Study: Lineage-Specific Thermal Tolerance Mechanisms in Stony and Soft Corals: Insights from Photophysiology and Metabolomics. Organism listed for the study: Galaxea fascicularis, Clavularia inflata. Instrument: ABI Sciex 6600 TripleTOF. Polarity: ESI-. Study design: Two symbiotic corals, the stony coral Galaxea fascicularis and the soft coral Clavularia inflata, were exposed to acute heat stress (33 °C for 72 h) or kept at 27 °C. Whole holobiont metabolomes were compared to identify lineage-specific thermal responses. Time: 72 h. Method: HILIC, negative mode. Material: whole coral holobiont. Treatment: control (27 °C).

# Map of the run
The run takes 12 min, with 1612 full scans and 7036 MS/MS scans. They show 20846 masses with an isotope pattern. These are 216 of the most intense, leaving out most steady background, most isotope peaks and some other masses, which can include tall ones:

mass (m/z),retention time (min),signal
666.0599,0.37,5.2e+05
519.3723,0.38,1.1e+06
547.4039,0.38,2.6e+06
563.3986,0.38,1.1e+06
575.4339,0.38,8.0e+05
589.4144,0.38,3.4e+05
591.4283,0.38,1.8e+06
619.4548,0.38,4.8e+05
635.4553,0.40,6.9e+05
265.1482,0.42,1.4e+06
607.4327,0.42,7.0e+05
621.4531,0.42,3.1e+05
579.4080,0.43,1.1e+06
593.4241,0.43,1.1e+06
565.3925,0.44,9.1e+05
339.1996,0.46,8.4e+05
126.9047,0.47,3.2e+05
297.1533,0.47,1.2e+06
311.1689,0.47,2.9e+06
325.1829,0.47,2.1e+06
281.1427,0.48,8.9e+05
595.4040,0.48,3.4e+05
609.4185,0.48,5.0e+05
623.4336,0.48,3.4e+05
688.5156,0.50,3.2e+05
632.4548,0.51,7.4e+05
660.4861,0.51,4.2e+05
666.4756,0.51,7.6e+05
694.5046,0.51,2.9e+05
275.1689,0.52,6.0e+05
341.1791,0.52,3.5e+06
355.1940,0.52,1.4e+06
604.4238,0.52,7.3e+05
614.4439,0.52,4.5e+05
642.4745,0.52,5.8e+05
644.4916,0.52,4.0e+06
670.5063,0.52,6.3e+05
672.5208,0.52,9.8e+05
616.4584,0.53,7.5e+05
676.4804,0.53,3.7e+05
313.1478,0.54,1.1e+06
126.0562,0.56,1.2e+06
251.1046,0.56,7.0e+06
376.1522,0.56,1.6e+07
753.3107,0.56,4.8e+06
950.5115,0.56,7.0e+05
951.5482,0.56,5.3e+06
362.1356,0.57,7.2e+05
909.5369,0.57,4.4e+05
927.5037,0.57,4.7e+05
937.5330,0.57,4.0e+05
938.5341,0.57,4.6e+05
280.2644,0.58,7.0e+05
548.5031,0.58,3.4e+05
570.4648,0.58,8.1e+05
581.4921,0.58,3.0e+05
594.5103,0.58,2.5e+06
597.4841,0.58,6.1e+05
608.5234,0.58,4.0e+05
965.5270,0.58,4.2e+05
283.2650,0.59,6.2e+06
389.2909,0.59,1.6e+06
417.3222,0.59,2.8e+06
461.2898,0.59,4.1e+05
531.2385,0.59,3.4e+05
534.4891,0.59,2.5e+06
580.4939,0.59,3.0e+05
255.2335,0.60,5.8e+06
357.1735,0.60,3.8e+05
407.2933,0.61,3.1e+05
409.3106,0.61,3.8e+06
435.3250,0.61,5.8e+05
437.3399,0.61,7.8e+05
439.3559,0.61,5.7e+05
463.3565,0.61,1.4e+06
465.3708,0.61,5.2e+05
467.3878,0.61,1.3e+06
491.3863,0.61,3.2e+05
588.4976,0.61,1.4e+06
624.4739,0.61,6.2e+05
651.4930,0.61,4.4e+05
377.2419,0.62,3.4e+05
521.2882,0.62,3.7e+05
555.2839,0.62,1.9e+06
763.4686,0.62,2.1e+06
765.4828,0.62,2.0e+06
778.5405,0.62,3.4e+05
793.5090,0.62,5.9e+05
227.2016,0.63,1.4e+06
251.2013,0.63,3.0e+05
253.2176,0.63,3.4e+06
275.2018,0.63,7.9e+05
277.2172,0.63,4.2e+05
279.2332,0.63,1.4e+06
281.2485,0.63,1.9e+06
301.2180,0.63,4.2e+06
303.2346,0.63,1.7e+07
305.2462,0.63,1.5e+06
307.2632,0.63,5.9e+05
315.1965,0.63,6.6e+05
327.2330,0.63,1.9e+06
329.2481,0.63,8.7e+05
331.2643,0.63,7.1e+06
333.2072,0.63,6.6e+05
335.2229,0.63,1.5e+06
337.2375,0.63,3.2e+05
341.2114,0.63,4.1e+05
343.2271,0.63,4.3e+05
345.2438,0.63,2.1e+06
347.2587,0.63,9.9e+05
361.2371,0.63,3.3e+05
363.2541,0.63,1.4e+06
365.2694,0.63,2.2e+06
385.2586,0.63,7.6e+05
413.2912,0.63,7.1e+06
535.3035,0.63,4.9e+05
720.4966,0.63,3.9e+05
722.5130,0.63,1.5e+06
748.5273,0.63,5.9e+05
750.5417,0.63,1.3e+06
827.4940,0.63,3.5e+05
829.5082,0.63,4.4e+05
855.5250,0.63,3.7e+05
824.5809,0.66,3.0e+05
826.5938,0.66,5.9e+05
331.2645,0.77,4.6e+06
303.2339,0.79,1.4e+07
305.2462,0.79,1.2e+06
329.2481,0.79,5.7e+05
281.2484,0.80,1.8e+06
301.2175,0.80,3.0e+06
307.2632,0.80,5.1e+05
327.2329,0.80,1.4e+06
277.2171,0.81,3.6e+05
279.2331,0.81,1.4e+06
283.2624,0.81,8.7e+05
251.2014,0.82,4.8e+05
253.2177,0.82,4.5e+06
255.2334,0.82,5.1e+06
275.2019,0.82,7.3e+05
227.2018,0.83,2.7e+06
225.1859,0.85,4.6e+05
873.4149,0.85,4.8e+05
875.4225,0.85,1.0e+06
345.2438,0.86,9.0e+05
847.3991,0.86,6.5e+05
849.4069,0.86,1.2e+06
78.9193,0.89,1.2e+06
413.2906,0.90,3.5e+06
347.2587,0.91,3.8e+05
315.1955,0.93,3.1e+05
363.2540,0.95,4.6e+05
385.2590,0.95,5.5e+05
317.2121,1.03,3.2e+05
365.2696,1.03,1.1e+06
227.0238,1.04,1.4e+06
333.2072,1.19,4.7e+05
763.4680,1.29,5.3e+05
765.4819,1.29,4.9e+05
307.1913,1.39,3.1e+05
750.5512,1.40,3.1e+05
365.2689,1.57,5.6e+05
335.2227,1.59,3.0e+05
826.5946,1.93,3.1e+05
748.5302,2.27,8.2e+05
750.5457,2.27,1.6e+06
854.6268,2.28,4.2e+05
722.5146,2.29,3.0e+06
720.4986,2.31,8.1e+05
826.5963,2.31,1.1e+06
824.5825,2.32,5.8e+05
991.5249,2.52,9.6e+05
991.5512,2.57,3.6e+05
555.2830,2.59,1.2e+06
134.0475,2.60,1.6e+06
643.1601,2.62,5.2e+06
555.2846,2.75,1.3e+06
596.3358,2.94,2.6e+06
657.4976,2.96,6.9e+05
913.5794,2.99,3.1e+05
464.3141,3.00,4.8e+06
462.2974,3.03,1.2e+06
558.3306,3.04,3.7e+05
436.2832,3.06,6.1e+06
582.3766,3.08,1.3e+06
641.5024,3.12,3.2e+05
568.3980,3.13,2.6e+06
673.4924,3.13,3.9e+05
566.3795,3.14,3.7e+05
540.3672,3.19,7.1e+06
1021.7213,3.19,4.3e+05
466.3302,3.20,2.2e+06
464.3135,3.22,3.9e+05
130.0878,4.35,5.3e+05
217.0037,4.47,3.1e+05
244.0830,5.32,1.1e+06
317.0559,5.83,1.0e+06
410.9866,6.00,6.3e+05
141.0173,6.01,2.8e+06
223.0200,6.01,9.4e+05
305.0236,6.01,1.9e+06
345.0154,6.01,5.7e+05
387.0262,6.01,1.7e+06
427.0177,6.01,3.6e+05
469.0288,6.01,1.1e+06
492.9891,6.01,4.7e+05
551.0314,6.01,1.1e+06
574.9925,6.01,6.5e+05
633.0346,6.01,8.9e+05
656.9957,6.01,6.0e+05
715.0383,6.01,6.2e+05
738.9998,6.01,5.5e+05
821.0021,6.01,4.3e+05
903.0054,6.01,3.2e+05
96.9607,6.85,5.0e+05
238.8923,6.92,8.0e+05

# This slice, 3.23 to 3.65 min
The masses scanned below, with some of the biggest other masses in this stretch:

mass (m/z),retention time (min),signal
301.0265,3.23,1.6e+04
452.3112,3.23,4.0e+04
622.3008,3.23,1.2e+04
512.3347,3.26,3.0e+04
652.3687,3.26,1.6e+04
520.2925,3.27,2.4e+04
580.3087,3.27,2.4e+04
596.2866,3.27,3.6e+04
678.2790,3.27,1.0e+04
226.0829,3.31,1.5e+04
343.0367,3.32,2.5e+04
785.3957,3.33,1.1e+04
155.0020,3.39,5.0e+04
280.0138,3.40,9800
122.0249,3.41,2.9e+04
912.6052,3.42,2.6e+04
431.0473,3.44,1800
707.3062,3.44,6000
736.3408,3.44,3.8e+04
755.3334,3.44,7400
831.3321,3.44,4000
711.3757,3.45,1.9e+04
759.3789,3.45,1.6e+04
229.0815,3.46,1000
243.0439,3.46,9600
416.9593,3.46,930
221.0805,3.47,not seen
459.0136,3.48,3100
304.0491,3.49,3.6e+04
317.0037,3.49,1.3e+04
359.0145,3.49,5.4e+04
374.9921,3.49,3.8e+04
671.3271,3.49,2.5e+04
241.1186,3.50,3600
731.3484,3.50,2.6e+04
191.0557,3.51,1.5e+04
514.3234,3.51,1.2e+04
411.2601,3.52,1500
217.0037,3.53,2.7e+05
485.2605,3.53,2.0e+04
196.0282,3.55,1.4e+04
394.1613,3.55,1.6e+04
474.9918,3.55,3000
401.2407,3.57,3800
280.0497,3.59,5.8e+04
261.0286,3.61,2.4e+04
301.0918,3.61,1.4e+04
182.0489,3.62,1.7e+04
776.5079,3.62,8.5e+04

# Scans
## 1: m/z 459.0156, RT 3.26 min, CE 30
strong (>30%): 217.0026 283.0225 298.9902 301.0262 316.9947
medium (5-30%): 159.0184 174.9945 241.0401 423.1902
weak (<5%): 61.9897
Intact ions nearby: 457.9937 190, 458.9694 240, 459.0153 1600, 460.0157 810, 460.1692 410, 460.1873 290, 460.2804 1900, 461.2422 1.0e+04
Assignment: No confident formula. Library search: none.

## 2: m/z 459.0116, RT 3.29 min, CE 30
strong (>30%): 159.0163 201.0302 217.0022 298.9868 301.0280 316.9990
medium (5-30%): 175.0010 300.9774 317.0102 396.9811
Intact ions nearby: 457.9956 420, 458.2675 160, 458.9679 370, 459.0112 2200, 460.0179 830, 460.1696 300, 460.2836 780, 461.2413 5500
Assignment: No confident formula. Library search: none.

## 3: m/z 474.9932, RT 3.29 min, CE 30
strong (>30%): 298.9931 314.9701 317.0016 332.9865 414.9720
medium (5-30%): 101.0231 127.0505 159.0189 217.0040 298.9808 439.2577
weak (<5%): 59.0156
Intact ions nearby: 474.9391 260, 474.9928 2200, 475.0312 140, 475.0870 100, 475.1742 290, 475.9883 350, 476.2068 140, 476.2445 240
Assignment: Losses from the precursor: C2H4O2 to 414.9720. Fragments with one fitting formula: 127.0505 C5H7N2O2-. No confident formula. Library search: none.

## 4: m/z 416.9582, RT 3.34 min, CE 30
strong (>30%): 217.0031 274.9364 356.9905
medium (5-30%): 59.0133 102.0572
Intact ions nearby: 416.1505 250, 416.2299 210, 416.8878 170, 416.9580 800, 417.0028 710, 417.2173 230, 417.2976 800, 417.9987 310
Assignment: Fragments with one fitting formula: 59.0133 C2H3O2-. Tentative formulas, best first: C8H10N4O10PS2-, score 0.10. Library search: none. The spectrum may be mixed.

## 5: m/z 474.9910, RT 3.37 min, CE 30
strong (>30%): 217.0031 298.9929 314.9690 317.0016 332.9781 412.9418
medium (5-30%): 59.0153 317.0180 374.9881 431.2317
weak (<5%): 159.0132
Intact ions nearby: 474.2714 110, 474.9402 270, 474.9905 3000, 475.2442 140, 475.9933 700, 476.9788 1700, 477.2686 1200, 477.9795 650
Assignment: Tentative formulas, best first: C10H13N4O14P2-, score 0.88. The first would be C10H14N4O14P2 as [M-H]-. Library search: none.

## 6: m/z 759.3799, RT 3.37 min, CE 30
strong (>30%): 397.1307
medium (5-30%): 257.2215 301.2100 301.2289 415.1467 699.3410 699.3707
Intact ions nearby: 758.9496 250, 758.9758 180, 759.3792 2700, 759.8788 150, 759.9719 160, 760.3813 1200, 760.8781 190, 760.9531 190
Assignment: Formula only (level 4): C40H50F2N8O5, [M-H]-.
Peak assignments:
257.2215 C10H25N8-
699.3410 C37H44FN8O5- loss of C3H5F

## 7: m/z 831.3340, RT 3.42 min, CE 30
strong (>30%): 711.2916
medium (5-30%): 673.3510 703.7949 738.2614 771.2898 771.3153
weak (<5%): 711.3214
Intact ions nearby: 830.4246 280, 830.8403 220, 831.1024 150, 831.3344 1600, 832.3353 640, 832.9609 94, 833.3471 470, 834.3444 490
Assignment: Ion formula probably C38H55O20-. A better scan would help confirm this.

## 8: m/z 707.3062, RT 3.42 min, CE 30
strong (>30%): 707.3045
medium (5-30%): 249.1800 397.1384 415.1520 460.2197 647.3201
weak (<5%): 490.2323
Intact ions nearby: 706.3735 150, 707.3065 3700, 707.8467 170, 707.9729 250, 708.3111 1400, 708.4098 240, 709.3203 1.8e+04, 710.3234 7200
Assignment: No confident formula. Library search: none.

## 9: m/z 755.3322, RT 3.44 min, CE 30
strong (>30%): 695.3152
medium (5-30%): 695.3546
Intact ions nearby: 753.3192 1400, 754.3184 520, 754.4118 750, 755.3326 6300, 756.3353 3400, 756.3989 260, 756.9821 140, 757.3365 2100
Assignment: Tentative formulas, best first: C37H57O12P2-, score 0.24. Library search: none.

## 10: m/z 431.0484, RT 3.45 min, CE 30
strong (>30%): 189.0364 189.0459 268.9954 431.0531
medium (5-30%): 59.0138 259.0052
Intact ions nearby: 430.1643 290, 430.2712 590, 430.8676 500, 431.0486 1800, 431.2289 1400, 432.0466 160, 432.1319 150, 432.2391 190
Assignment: Losses from the precursor: C6H10O5 to 268.9954. Fragments with one fitting formula: 59.0138 C2H3O2-. Tentative formulas, best first: C18H15N4O5S2-, score 0.11. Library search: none. The spectrum may be mixed.

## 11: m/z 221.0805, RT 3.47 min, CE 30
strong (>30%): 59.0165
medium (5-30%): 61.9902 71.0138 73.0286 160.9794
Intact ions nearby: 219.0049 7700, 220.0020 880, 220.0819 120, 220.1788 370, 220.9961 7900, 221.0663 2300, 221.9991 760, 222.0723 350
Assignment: Fragments with one fitting formula: 73.0286 C3H5O2-, 71.0138 C3H3O2-. No confident formula. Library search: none.

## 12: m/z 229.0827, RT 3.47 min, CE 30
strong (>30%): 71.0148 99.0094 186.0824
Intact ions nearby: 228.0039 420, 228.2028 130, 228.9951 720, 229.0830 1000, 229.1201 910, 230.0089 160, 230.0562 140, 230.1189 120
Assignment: Ion formula probably C9H13N2O5-. A better scan would help confirm this. The spectrum may be mixed.

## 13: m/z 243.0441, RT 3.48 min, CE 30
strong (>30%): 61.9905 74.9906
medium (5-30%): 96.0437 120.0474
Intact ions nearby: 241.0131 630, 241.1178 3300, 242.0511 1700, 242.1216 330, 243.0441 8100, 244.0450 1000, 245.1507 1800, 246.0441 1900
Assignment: Composition C9H11N2O4S-; not identified further. A better scan would help confirm this.

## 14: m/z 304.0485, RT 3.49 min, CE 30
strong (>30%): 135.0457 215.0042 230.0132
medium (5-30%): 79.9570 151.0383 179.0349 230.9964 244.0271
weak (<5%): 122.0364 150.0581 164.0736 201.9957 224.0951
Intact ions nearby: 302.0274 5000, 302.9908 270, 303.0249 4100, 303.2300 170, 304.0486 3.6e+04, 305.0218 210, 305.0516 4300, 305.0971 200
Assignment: Losses from the precursor: C2H4O2 to 244.0271. Tentative formulas, best first: C11H14NO7S-, score 0.39. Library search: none.

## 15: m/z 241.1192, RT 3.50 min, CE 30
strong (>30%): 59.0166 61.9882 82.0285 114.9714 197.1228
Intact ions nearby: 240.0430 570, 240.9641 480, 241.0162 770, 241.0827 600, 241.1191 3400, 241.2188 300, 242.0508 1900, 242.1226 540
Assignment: Ion formula probably C11H17N2O4-.

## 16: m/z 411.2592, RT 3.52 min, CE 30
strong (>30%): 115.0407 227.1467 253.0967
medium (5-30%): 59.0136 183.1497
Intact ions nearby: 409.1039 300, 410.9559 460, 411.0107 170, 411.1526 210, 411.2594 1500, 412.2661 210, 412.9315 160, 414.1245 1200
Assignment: Fragments with one fitting formula: 115.0407 C5H7O3-, 59.0136 C2H3O2-. No confident formula. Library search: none.

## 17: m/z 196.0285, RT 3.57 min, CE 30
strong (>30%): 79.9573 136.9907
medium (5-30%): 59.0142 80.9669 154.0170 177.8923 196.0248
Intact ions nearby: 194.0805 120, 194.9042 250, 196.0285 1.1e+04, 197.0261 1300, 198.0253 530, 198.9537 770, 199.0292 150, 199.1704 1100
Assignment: C5H10NO5S-; most likely C5H11NO5S as [M-H]-. No structure assigned.
Peak assignments:
59.0142 C2H3O2-
136.9907 C3H5O4S- loss of C2H5NO
154.0170 C3H8NO4S- loss of C2H2O
Possible structures for C5H11NO5S [M-H]- (probability):
CC(=O)NC(CO)CS(=O)(=O)O (in silico), p=0.06
3-[acetyl(hydroxy)amino]propane-1-sulfonic acid, CC(=O)N(O)CCCS(=O)(=O)O, p=0.05
none of these, p=0.89

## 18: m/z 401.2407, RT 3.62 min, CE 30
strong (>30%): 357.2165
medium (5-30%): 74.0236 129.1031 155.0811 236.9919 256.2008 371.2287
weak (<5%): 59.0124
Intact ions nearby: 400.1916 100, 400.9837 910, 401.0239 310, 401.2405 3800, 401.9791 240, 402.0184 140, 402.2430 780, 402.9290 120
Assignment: Losses from the precursor: CH2O to 371.2287. Tentative formulas, best first: C18H33N4O6-, score 0.23. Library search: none.

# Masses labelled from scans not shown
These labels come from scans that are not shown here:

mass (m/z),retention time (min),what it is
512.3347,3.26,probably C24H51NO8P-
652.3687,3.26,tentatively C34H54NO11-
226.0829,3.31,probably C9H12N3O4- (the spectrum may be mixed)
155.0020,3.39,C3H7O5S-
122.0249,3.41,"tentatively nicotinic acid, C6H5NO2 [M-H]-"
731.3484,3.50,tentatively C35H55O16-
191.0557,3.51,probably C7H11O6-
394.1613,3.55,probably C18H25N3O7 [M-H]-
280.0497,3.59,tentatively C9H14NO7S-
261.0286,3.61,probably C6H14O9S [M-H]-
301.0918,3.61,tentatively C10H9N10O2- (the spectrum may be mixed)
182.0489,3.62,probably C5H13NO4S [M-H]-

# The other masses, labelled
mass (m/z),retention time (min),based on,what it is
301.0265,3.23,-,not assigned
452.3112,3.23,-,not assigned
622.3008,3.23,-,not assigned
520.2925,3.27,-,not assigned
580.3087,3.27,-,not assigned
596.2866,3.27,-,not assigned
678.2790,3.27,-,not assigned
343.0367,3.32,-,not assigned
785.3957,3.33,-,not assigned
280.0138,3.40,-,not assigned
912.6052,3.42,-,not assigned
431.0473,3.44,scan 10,not assigned
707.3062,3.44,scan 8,not assigned
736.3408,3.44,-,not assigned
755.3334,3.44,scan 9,not assigned
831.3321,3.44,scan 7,tentatively C38H55O20-
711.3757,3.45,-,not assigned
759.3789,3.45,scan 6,probably C40H50F2N8O5 [M-H]-
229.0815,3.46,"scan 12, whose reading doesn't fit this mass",not assigned
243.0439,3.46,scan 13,probably C9H11N2O4S-
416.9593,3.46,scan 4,not assigned
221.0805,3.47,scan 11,not assigned
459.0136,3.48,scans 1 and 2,not assigned
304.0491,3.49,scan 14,not assigned
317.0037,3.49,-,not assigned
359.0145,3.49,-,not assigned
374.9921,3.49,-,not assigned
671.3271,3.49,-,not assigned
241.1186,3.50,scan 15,tentatively C11H17N2O4-
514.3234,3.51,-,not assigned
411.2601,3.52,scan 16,not assigned
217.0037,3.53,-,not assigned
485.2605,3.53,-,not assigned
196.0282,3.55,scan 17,probably C5H11NO5S [M-H]-
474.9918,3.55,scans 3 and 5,not assigned
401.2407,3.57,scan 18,not assigned
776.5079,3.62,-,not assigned